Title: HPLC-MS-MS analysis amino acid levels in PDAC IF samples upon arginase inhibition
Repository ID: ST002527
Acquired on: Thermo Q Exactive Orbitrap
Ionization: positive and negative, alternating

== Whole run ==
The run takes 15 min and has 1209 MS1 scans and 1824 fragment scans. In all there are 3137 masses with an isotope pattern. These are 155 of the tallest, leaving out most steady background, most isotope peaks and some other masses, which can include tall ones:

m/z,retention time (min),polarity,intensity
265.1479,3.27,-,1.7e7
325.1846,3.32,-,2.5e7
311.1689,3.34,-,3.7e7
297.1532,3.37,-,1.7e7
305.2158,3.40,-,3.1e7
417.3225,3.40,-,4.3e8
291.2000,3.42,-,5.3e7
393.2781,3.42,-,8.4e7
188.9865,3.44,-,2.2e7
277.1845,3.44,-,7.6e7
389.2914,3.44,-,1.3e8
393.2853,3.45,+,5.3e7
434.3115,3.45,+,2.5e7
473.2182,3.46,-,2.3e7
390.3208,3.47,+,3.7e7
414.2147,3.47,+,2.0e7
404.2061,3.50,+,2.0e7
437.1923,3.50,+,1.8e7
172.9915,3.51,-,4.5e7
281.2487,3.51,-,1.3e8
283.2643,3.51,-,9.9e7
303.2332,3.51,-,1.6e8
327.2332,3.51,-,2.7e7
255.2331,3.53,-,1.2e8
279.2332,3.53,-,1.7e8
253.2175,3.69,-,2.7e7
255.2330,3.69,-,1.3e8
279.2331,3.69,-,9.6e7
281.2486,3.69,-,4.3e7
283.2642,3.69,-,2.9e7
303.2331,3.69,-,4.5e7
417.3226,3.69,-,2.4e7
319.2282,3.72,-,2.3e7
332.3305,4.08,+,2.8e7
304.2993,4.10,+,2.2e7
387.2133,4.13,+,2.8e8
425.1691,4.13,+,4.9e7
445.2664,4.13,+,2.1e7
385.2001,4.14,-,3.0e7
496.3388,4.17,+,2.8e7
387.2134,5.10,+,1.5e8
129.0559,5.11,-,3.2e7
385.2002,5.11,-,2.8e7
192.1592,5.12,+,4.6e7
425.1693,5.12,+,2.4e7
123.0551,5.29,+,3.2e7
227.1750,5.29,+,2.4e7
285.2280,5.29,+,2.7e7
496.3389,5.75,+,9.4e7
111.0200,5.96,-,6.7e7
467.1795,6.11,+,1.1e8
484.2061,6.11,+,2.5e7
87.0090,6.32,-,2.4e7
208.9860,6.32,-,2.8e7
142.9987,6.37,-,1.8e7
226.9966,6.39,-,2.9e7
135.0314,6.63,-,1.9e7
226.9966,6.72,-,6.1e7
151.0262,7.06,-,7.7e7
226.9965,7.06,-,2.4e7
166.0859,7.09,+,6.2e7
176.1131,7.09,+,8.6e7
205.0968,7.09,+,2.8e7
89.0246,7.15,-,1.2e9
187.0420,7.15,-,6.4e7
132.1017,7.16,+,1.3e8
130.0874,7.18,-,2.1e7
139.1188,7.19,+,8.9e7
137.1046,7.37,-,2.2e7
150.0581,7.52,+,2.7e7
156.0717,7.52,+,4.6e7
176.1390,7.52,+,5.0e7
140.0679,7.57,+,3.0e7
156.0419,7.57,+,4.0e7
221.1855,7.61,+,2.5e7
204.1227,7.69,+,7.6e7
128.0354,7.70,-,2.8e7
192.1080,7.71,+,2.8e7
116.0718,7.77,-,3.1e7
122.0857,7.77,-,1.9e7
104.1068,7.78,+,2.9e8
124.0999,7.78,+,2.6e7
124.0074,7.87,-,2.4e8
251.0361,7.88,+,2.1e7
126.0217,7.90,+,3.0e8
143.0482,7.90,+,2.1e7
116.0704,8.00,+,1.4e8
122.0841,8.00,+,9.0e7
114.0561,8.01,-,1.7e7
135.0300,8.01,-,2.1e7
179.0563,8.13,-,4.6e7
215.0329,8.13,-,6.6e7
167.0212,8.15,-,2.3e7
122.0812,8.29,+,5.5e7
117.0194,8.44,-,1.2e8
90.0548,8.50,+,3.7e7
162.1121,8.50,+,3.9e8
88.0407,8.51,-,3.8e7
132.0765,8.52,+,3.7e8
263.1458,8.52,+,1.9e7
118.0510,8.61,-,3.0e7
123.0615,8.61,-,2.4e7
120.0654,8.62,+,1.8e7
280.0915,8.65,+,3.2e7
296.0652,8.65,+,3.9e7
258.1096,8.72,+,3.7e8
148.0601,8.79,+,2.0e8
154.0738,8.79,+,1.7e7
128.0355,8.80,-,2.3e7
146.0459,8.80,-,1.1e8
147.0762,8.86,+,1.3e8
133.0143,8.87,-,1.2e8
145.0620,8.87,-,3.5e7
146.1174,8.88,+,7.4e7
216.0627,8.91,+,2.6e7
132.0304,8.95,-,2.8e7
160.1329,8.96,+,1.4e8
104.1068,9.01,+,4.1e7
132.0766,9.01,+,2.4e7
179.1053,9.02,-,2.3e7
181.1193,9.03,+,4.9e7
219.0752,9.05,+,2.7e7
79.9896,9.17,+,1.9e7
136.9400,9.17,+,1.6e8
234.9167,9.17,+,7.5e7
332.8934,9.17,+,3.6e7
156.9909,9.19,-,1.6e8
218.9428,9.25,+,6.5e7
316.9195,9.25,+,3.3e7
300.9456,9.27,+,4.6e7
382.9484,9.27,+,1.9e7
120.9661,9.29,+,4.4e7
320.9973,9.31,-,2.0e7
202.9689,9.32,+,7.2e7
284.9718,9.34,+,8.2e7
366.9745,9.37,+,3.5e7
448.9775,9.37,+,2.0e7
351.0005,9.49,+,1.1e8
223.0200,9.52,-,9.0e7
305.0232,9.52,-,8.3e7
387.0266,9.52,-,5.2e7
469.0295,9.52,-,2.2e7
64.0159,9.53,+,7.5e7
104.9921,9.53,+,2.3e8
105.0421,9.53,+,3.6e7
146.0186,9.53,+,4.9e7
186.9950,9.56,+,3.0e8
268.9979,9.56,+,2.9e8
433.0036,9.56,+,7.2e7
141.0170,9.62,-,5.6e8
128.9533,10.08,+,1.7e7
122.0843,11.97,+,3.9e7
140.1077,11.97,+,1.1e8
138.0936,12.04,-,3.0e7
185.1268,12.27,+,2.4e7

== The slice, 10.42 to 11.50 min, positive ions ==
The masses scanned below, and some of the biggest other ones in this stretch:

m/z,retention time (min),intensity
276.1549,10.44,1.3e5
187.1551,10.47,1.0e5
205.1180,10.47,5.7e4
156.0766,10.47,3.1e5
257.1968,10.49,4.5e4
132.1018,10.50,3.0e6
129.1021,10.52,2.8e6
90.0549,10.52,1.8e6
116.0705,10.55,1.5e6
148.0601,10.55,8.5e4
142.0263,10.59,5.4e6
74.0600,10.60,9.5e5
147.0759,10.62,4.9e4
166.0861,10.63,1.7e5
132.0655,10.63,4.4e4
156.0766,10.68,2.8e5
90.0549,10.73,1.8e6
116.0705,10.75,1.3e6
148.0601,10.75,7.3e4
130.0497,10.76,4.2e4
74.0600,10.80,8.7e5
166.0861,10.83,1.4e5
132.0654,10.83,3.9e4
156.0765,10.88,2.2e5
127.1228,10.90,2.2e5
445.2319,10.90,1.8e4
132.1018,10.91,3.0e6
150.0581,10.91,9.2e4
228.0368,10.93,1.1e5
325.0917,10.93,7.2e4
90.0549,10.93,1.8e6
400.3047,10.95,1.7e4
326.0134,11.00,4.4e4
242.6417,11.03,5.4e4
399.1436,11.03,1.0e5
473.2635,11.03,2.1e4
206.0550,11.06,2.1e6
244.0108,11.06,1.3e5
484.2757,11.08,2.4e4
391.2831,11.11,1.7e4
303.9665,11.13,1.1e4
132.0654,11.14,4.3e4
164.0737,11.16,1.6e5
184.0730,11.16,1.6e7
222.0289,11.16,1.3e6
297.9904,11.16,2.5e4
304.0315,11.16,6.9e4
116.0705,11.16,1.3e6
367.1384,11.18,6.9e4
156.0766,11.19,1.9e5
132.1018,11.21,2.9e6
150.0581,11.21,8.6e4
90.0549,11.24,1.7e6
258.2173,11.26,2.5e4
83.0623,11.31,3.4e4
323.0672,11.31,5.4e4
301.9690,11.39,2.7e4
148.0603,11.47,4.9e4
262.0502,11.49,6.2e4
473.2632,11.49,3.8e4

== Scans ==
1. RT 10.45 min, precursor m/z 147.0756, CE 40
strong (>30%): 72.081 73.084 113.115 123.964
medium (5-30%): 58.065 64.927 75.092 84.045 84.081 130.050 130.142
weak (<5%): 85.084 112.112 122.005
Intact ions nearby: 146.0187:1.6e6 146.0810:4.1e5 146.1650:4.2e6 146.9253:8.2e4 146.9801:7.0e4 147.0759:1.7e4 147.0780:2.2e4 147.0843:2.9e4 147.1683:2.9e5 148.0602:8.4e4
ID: The ion is C5H11N2O3+. Much of the strong signal is not assigned to this ion. The spectrum may be mixed.

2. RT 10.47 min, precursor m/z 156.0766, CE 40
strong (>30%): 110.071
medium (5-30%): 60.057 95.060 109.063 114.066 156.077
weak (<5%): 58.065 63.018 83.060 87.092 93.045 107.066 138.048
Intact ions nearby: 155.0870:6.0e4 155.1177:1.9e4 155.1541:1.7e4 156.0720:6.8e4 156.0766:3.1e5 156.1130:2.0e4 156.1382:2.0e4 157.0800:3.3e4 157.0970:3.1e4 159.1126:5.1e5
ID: [M+H]+ of C6H9N3O2; probably histidine, NC(Cc1c[nH]cn1)C(=O)O or a near isomer. Class: Carboxylic acids and derivatives.
Candidates for C6H9N3O2 [M+H]+, with the chance of each: histidine, NC(Cc1c[nH]cn1)C(=O)O: 33%; something else: 67%
Fragment ions: 58.065 C3H8N+ loss of C3H2N2O2; 83.060 C4H7N2+ loss of C2H3NO2; 95.060 C5H7N2+ loss of CH3NO2; 110.071 C5H8N3+ loss of CH2O2; 114.066 C4H8N3O+ loss of C2H2O; 156.077 C6H10N3O2+ precursor

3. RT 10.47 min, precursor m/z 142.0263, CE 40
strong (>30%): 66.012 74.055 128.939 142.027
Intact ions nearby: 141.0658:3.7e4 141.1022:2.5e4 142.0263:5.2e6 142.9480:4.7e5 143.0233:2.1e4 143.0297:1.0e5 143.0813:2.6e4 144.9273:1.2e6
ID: Tentative composition C2H9NO4P+. Much of the strong signal is not assigned to this ion.

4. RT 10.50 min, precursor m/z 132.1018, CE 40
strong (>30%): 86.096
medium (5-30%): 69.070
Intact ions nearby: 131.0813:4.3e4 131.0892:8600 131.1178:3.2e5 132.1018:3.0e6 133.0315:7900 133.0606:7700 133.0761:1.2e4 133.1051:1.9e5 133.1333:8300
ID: [M+H]+ of C6H13NO2; a weak lead is Isoleucine, CCC(C)C(N)C(=O)O or something close to it.
Candidates for C6H13NO2 [M+H]+, with the chance of each: Isoleucine, CCC(C)C(N)C(=O)O: 26%; Leucine, CC(C)CC(N)C(=O)O: 9%; Norleucine, CCCCC(N)C(=O)O: 3%; something else: 62%
Fragment ions: 69.070 C5H9+ loss of CH5NO2; 86.096 C5H12N+ loss of CH2O2

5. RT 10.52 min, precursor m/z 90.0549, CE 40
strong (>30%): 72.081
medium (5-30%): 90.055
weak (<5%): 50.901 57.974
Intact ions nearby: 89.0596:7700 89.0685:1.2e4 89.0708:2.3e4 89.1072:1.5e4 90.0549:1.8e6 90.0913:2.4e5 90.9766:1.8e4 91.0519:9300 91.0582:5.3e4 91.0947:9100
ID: Tentative composition C3H8NO2+. Much of the strong signal is not assigned to this ion.

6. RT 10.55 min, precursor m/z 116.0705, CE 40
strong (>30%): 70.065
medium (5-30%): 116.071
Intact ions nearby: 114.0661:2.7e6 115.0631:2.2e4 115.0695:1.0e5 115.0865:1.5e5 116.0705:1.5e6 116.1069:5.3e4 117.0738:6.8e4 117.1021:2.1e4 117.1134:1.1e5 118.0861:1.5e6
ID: [M+H]+ of C5H9NO2; probably Proline, O=C(O)C1CCCN1 or a near isomer. Class: Carboxylic acids and derivatives.
Candidates for C5H9NO2 [M+H]+, with the chance of each: Proline, O=C(O)C1CCCN1: 49%; something else: 51%
Fragment ions: 70.065 C4H8N+ loss of CH2O2; 116.071 C5H10NO2+ precursor

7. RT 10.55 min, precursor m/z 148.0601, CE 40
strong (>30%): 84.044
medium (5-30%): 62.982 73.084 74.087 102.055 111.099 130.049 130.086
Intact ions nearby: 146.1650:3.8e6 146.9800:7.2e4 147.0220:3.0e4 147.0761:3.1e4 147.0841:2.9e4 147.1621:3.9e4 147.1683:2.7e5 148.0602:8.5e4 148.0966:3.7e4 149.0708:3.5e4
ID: [M+H]+ of C5H9NO4; probably glutamic acid, NC(CCC(=O)O)C(=O)O or a near isomer. Class: Carboxylic acids and derivatives. The spectrum may be mixed.
Candidates for C5H9NO4 [M+H]+, with the chance of each: glutamic acid, NC(CCC(=O)O)C(=O)O: 45%; something else: 55%
Fragment ions: 84.044 C4H6NO+ loss of CH2O2 + H2O; 102.055 C4H8NO2+ loss of CH2O2; 130.049 C5H8NO3+ loss of H2O

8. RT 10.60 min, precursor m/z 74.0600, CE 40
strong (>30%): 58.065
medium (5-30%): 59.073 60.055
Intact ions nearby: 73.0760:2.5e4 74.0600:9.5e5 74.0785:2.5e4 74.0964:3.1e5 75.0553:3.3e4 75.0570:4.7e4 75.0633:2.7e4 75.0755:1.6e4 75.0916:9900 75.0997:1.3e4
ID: The ion is C3H8NO+.

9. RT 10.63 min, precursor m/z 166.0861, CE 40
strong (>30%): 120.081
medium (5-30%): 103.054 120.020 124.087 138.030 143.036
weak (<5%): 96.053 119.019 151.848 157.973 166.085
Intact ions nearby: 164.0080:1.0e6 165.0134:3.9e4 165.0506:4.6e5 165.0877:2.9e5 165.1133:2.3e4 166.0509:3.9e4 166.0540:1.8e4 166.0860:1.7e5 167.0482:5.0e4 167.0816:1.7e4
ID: Ion C9H12NO2+, likely [M+H]+ of C9H11NO2; structure open. This scan alone may not settle the call.
Candidates for C9H11NO2 [M+H]+, with the chance of each: Phenylalanine, NC(Cc1ccccc1)C(=O)O: 37%; something else: 63%
Fragment ions: 103.054 C8H7+ loss of CH5NO2; 120.081 C8H10N+ loss of CH2O2; 166.085 C9H12NO2+ precursor

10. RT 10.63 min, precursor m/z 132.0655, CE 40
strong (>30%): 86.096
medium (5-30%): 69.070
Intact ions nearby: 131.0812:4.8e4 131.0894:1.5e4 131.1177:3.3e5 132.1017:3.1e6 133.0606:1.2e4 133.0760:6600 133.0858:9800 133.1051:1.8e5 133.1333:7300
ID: The ion is C5H10NO3+. This scan alone may not settle the call. Much of the strong signal is not assigned to this ion. The spectrum may be mixed.

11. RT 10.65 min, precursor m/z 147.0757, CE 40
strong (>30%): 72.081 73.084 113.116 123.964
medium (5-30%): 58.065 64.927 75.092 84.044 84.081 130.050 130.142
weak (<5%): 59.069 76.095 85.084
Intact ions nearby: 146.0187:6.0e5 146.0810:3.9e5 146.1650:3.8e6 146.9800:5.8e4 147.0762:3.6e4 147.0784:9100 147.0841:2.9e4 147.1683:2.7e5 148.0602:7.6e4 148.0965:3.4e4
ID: [M+H]+ of C5H10N2O3; a weak lead is Glutamine, NC(=O)CCC(N)C(=O)O or something close to it. Much of the strong signal is not assigned to this ion. The spectrum may be mixed.

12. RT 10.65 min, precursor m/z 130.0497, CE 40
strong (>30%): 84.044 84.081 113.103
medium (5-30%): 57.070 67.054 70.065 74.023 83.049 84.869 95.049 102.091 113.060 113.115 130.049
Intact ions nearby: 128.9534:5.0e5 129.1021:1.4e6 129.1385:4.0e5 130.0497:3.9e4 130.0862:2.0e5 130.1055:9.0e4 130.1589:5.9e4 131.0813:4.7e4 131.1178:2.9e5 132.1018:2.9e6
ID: Tentative composition C5H8NO3+. This scan alone may not settle the call. The spectrum may be mixed.

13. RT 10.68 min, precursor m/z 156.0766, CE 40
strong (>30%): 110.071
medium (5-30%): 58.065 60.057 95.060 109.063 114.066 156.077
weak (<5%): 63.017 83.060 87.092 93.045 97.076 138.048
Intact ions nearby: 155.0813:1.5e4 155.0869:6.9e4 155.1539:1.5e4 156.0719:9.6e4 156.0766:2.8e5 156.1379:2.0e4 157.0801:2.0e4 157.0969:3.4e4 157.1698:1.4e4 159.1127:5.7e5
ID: Likely histidine, NC(Cc1c[nH]cn1)C(=O)O (C6H9N3O2, [M+H]+). Class: Carboxylic acids and derivatives.
Candidates for C6H9N3O2 [M+H]+, with the chance of each: histidine, NC(Cc1c[nH]cn1)C(=O)O: 87%; something else: 13%
Fragment ions: 58.065 C3H8N+ loss of C3H2N2O2; 83.060 C4H7N2+ from *Cc1c[nH]cn1; 95.060 C5H7N2+ loss of CH3NO2; 110.071 C5H8N3+ histidine immonium; 114.066 C4H8N3O+ loss of C2H2O; 156.077 C6H10N3O2+ precursor

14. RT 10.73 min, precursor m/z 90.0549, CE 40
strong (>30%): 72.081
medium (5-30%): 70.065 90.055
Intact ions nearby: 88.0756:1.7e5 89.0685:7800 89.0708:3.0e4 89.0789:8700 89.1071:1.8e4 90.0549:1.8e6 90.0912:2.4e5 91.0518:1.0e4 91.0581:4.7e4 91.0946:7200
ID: The ion is C3H8NO2+. Much of the strong signal is not assigned to this ion.

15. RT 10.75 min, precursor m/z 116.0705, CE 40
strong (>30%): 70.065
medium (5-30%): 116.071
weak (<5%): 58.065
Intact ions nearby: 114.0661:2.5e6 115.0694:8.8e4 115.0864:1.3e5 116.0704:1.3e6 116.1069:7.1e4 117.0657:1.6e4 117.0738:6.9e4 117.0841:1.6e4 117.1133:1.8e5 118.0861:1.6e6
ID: [M+H]+ of C5H9NO2; probably Proline, O=C(O)C1CCCN1 or a near isomer.
Candidates for C5H9NO2 [M+H]+, with the chance of each: Proline, O=C(O)C1CCCN1: 49%; something else: 51%
Fragment ions: 70.065 C4H8N+ loss of CH2O2; 116.071 C5H10NO2+ precursor

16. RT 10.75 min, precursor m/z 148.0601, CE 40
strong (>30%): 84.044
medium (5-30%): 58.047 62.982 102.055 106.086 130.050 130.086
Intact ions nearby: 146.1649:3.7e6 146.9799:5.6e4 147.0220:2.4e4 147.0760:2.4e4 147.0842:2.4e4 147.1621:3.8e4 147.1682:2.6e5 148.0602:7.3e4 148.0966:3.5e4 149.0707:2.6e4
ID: [M+H]+ of C5H9NO4; probably glutamic acid, NC(CCC(=O)O)C(=O)O or a near isomer. Class: Carboxylic acids and derivatives.
Candidates for C5H9NO4 [M+H]+, with the chance of each: glutamic acid, NC(CCC(=O)O)C(=O)O: 45%; something else: 55%
Fragment ions: 84.044 C4H6NO+ loss of CH2O2 + H2O; 102.055 C4H8NO2+ loss of CH2O2; 130.050 C5H8NO3+ loss of H2O

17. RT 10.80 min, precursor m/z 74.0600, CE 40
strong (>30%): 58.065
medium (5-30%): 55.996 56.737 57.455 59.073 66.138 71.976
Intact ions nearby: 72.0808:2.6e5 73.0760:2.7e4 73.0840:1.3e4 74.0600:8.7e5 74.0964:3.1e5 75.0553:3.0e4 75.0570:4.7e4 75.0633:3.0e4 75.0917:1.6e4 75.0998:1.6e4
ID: The ion is C3H8NO+.

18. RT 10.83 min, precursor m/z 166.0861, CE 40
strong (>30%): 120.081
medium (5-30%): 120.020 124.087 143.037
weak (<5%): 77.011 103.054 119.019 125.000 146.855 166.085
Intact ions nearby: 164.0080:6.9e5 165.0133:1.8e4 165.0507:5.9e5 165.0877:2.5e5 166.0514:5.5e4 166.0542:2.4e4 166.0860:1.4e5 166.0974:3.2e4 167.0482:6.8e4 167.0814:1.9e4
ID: Ion C9H12NO2+, likely [M+H]+ of C9H11NO2; structure open. This scan alone may not settle the call.
Candidates for C9H11NO2 [M+H]+, with the chance of each: Phenylalanine, NC(Cc1ccccc1)C(=O)O: 31%; something else: 69%
Fragment ions: 120.081 C8H10N+ loss of CH2O2; 166.085 C9H12NO2+ precursor

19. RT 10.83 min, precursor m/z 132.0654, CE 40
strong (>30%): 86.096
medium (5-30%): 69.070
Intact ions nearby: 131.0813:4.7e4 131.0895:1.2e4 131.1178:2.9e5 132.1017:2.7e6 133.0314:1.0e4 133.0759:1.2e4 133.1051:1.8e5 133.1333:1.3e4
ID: The ion is C5H10NO3+. This scan alone may not settle the call. Much of the strong signal is not assigned to this ion. The spectrum may be mixed.

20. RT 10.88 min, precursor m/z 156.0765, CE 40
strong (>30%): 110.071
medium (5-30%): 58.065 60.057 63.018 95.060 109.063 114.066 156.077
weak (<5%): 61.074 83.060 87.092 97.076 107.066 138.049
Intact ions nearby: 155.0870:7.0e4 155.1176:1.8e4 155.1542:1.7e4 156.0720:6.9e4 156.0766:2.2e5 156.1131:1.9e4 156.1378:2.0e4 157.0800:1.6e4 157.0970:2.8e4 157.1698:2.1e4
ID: [M+H]+ of C6H9N3O2; probably histidine, NC(Cc1c[nH]cn1)C(=O)O or a near isomer. Class: Carboxylic acids and derivatives.
Candidates for C6H9N3O2 [M+H]+, with the chance of each: histidine, NC(Cc1c[nH]cn1)C(=O)O: 33%; something else: 67%
Fragment ions: 58.065 C3H8N+ loss of C3H2N2O2; 95.060 C5H7N2+ loss of CH3NO2; 97.076 C5H9N2+ loss of CHNO2; 109.063 C5H7N3+•; 110.071 C5H8N3+ loss of CH2O2; 114.066 C4H8N3O+ loss of C2H2O; 156.077 C6H10N3O2+ precursor

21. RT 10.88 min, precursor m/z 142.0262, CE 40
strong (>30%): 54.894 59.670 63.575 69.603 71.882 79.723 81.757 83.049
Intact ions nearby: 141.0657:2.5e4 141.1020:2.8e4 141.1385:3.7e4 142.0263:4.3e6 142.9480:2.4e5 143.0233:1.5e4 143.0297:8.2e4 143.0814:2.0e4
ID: Tentative composition C2H9NO4P+. Much of the strong signal is not assigned to this ion.

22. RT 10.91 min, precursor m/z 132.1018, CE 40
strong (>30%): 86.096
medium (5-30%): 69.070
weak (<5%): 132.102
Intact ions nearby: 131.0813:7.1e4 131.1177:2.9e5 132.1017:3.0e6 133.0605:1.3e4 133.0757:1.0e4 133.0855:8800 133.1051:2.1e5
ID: [M+H]+ of C6H13NO2; a weak lead is Isoleucine, CCC(C)C(N)C(=O)O or something close to it. Class: Carboxylic acids and derivatives.
Candidates for C6H13NO2 [M+H]+, with the chance of each: Isoleucine, CCC(C)C(N)C(=O)O: 26%; Leucine, CC(C)CC(N)C(=O)O: 9%; Norleucine, CCCCC(N)C(=O)O: 3%; something else: 62%
Fragment ions: 69.070 C5H9+ loss of CH5NO2; 86.096 C5H12N+ loss of CH2O2; 132.102 C6H14NO2+ precursor

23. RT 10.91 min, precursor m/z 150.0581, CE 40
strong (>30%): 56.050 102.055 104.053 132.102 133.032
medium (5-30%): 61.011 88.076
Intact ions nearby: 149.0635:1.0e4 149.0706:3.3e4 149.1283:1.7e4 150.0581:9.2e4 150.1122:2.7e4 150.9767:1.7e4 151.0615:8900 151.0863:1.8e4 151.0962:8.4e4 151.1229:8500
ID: Likely Methionine, CSCCC(N)C(=O)O (C5H11NO2S, [M+H]+). Class: Carboxylic acids and derivatives.
Candidates for C5H11NO2S [M+H]+, with the chance of each: Methionine, CSCCC(N)C(=O)O: 89%; something else: 11%
Fragment ions: 56.050 C3H6N+ loss of C2H6O2S; 61.011 C2H5S+ loss of C3H7NO2; 88.076 C4H10NO+ loss of CH2OS; 102.055 C4H8NO2+ loss of CH4S; 104.053 C4H10NS+ loss of CH2O2; 133.032 C5H9O2S+ loss of NH3

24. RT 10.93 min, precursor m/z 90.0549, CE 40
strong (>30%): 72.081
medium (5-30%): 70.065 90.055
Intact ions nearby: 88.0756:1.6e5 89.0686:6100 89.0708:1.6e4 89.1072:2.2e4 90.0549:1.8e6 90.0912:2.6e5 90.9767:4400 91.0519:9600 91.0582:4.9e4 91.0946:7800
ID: The ion is C3H8NO2+. Much of the strong signal is not assigned to this ion.

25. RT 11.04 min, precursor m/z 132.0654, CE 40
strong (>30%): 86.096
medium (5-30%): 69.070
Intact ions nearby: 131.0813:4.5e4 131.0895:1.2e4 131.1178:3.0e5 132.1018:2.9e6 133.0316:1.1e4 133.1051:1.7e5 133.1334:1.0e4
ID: The ion is C5H10NO3+. This scan alone may not settle the call. Much of the strong signal is not assigned to this ion. The spectrum may be mixed.

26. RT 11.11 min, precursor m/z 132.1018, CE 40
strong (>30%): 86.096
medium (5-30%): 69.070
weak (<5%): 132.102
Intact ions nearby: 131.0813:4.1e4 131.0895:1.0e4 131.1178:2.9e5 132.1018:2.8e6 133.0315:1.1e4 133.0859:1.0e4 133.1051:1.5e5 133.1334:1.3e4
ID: Ion C6H14NO2+, likely [M+H]+ of C6H13NO2; structure open.
Fragment ions: 69.070 C5H9+ loss of CH5NO2; 86.096 C5H12N+ loss of CH2O2; 132.102 C6H14NO2+ precursor

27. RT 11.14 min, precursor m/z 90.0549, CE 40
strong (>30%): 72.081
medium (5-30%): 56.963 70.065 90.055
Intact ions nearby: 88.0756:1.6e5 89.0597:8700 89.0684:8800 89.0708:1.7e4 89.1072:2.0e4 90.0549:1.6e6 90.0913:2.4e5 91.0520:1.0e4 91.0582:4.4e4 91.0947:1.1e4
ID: Tentative composition C3H8NO2+. Much of the strong signal is not assigned to this ion.

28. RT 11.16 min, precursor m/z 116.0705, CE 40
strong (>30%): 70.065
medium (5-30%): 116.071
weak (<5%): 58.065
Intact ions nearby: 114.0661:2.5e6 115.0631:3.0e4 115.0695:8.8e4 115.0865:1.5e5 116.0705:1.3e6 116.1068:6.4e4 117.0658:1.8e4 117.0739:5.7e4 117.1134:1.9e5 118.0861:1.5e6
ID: [M+H]+ of C5H9NO2; probably Proline, O=C(O)C1CCCN1 or a near isomer. Class: Carboxylic acids and derivatives.
Candidates for C5H9NO2 [M+H]+, with the chance of each: Proline, O=C(O)C1CCCN1: 49%; something else: 51%
Fragment ions: 70.065 C4H8N+ loss of CH2O2; 116.071 C5H10NO2+ precursor

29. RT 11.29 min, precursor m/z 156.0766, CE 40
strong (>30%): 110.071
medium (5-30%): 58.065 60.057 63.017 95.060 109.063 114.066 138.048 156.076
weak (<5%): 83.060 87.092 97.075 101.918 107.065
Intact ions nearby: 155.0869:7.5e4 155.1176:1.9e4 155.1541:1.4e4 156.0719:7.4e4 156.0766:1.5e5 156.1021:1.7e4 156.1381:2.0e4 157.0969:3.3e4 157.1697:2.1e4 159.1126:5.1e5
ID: Likely histidine, NC(Cc1c[nH]cn1)C(=O)O (C6H9N3O2, [M+H]+). Class: Carboxylic acids and derivatives.
Candidates for C6H9N3O2 [M+H]+, with the chance of each: histidine, NC(Cc1c[nH]cn1)C(=O)O: 82%; something else: 18%
Fragment ions: 58.065 C3H8N+ loss of C3H2N2O2; 83.060 C4H7N2+ from *Cc1c[nH]cn1; 95.060 C5H7N2+ loss of CH3NO2; 97.075 C5H9N2+ loss of CHNO2; 110.071 C5H8N3+ histidine immonium; 114.066 C4H8N3O+ loss of C2H2O; 156.076 C6H10N3O2+ precursor

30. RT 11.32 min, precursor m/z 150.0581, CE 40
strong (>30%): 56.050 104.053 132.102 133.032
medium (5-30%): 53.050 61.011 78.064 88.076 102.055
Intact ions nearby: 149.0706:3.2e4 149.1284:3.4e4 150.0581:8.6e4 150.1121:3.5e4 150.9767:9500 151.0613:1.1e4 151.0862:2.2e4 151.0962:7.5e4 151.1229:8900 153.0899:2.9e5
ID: Likely Methionine, CSCCC(N)C(=O)O (C5H11NO2S, [M+H]+). Class: Carboxylic acids and derivatives.
Candidates for C5H11NO2S [M+H]+, with the chance of each: Methionine, CSCCC(N)C(=O)O: 88%; something else: 12%
Fragment ions: 56.050 C3H6N+ loss of C2H6O2S; 61.011 C2H5S+ loss of C3H7NO2; 88.076 C4H10NO+ loss of CH2OS; 102.055 C4H8NO2+ loss of CH4S; 104.053 C4H10NS+ loss of CH2O2; 133.032 C5H9O2S+ loss of NH3

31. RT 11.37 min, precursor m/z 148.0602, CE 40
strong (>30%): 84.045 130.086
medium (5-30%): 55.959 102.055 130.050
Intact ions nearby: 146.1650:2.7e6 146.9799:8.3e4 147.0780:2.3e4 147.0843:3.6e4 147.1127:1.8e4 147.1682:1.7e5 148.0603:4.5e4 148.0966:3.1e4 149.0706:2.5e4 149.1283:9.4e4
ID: Ion C5H10NO4+, likely [M+H]+ of C5H9NO4; structure open. Class: Carboxylic acids and derivatives. The spectrum may be mixed.
Candidates for C5H9NO4 [M+H]+, with the chance of each: glutamic acid, NC(CCC(=O)O)C(=O)O: 48%; 4-Hydroxyglutamate semialdehyde, NC(CC(O)C=O)C(=O)O: 7%; something else: 45%
Fragment ions: 84.045 C4H6NO+ loss of CH2O2 + H2O; 102.055 C4H8NO2+ loss of CH2O2; 130.050 C5H8NO3+ loss of H2O

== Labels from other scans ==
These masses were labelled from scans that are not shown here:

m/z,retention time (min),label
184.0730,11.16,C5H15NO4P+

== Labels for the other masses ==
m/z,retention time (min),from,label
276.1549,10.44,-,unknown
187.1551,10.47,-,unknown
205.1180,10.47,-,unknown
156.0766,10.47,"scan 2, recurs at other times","likely histidine or an isomer, C6H9N3O2 [M+H]+ (perhaps background, or a peak's tail)"
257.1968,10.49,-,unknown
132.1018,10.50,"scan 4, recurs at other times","tentatively Isoleucine or an isomer, C6H13NO2 [M+H]+ (perhaps background, or a peak's tail)"
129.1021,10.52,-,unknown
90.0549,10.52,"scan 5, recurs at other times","tentatively C3H8NO2+ (the spectrum may be mixed) (perhaps background, or a peak's tail)"
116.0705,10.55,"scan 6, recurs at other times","likely Proline or an isomer, C5H9NO2 [M+H]+ (perhaps background, or a peak's tail)"
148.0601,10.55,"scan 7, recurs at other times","likely glutamic acid or an isomer, C5H9NO4 [M+H]+ (the spectrum may be mixed) (perhaps background, or a peak's tail)"
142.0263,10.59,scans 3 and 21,tentatively C2H9NO4P+ (the spectrum may be mixed)
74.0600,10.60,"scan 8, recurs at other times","probably C3H8NO+ (perhaps background, or a peak's tail)"
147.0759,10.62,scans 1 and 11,"tentatively Glutamine or an isomer, C5H10N2O3 [M+H]+ (the spectrum may be mixed)"
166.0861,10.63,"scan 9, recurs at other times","probably C9H11NO2 [M+H]+ (perhaps background, or a peak's tail)"
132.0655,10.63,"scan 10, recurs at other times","probably C5H10NO3+ (the spectrum may be mixed) (perhaps background, or a peak's tail)"
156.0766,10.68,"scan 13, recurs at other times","likely histidine, C6H9N3O2 [M+H]+ (perhaps background, or a peak's tail)"
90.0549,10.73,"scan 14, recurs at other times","probably C3H8NO2+ (the spectrum may be mixed) (perhaps background, or a peak's tail)"
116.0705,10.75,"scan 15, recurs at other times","likely Proline or an isomer, C5H9NO2 [M+H]+ (perhaps background, or a peak's tail)"
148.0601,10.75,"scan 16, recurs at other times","likely glutamic acid or an isomer, C5H9NO4 [M+H]+ (perhaps background, or a peak's tail)"
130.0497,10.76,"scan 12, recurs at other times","tentatively C5H8NO3+ (the spectrum may be mixed) (perhaps background, or a peak's tail)"
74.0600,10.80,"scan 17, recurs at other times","probably C3H8NO+ (perhaps background, or a peak's tail)"
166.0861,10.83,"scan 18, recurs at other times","probably C9H11NO2 [M+H]+ (perhaps background, or a peak's tail)"
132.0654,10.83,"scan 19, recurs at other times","probably C5H10NO3+ (the spectrum may be mixed) (perhaps background, or a peak's tail)"
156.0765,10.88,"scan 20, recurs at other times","likely histidine or an isomer, C6H9N3O2 [M+H]+ (perhaps background, or a peak's tail)"
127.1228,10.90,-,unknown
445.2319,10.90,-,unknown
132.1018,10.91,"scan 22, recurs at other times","tentatively Isoleucine or an isomer, C6H13NO2 [M+H]+ (perhaps background, or a peak's tail)"
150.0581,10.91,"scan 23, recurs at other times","likely Methionine, C5H11NO2S [M+H]+ (perhaps background, or a peak's tail)"
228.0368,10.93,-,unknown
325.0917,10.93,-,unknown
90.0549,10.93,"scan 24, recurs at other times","probably C3H8NO2+ (the spectrum may be mixed) (perhaps background, or a peak's tail)"
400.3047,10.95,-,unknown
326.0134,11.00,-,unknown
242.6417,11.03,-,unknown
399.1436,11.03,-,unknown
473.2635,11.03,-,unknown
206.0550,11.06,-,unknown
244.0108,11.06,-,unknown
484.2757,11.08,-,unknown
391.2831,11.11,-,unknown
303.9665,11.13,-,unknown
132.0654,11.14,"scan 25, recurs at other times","probably C5H10NO3+ (the spectrum may be mixed) (perhaps background, or a peak's tail)"
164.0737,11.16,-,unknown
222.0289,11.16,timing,probably [M+K]+ of the molecule that gives 184.0730 (C5H14NO4P)
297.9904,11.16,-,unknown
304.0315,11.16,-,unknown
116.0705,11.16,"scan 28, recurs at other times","likely Proline or an isomer, C5H9NO2 [M+H]+ (perhaps background, or a peak's tail)"
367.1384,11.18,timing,probably [2M+H]+ of the molecule that gives 184.0730 (C5H14NO4P)
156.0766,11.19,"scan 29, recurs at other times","likely histidine, C6H9N3O2 [M+H]+ (perhaps background, or a peak's tail)"
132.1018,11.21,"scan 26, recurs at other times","probably C6H13NO2 [M+H]+ (perhaps background, or a peak's tail)"
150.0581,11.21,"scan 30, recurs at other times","likely Methionine, C5H11NO2S [M+H]+ (perhaps background, or a peak's tail)"
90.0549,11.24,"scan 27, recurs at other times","tentatively C3H8NO2+ (the spectrum may be mixed) (perhaps background, or a peak's tail)"
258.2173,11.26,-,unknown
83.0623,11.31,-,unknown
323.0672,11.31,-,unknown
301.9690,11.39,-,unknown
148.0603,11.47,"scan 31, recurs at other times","probably C5H9NO4 [M+H]+ (the spectrum may be mixed) (perhaps background, or a peak's tail)"
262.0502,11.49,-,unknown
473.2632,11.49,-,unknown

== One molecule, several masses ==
- At 11.16 min, 3 masses probably come from one molecule, C5H14NO4P: 184.0730 [M+H]+, 222.0289 [M+K]+ and 367.1384 [2M+H]+.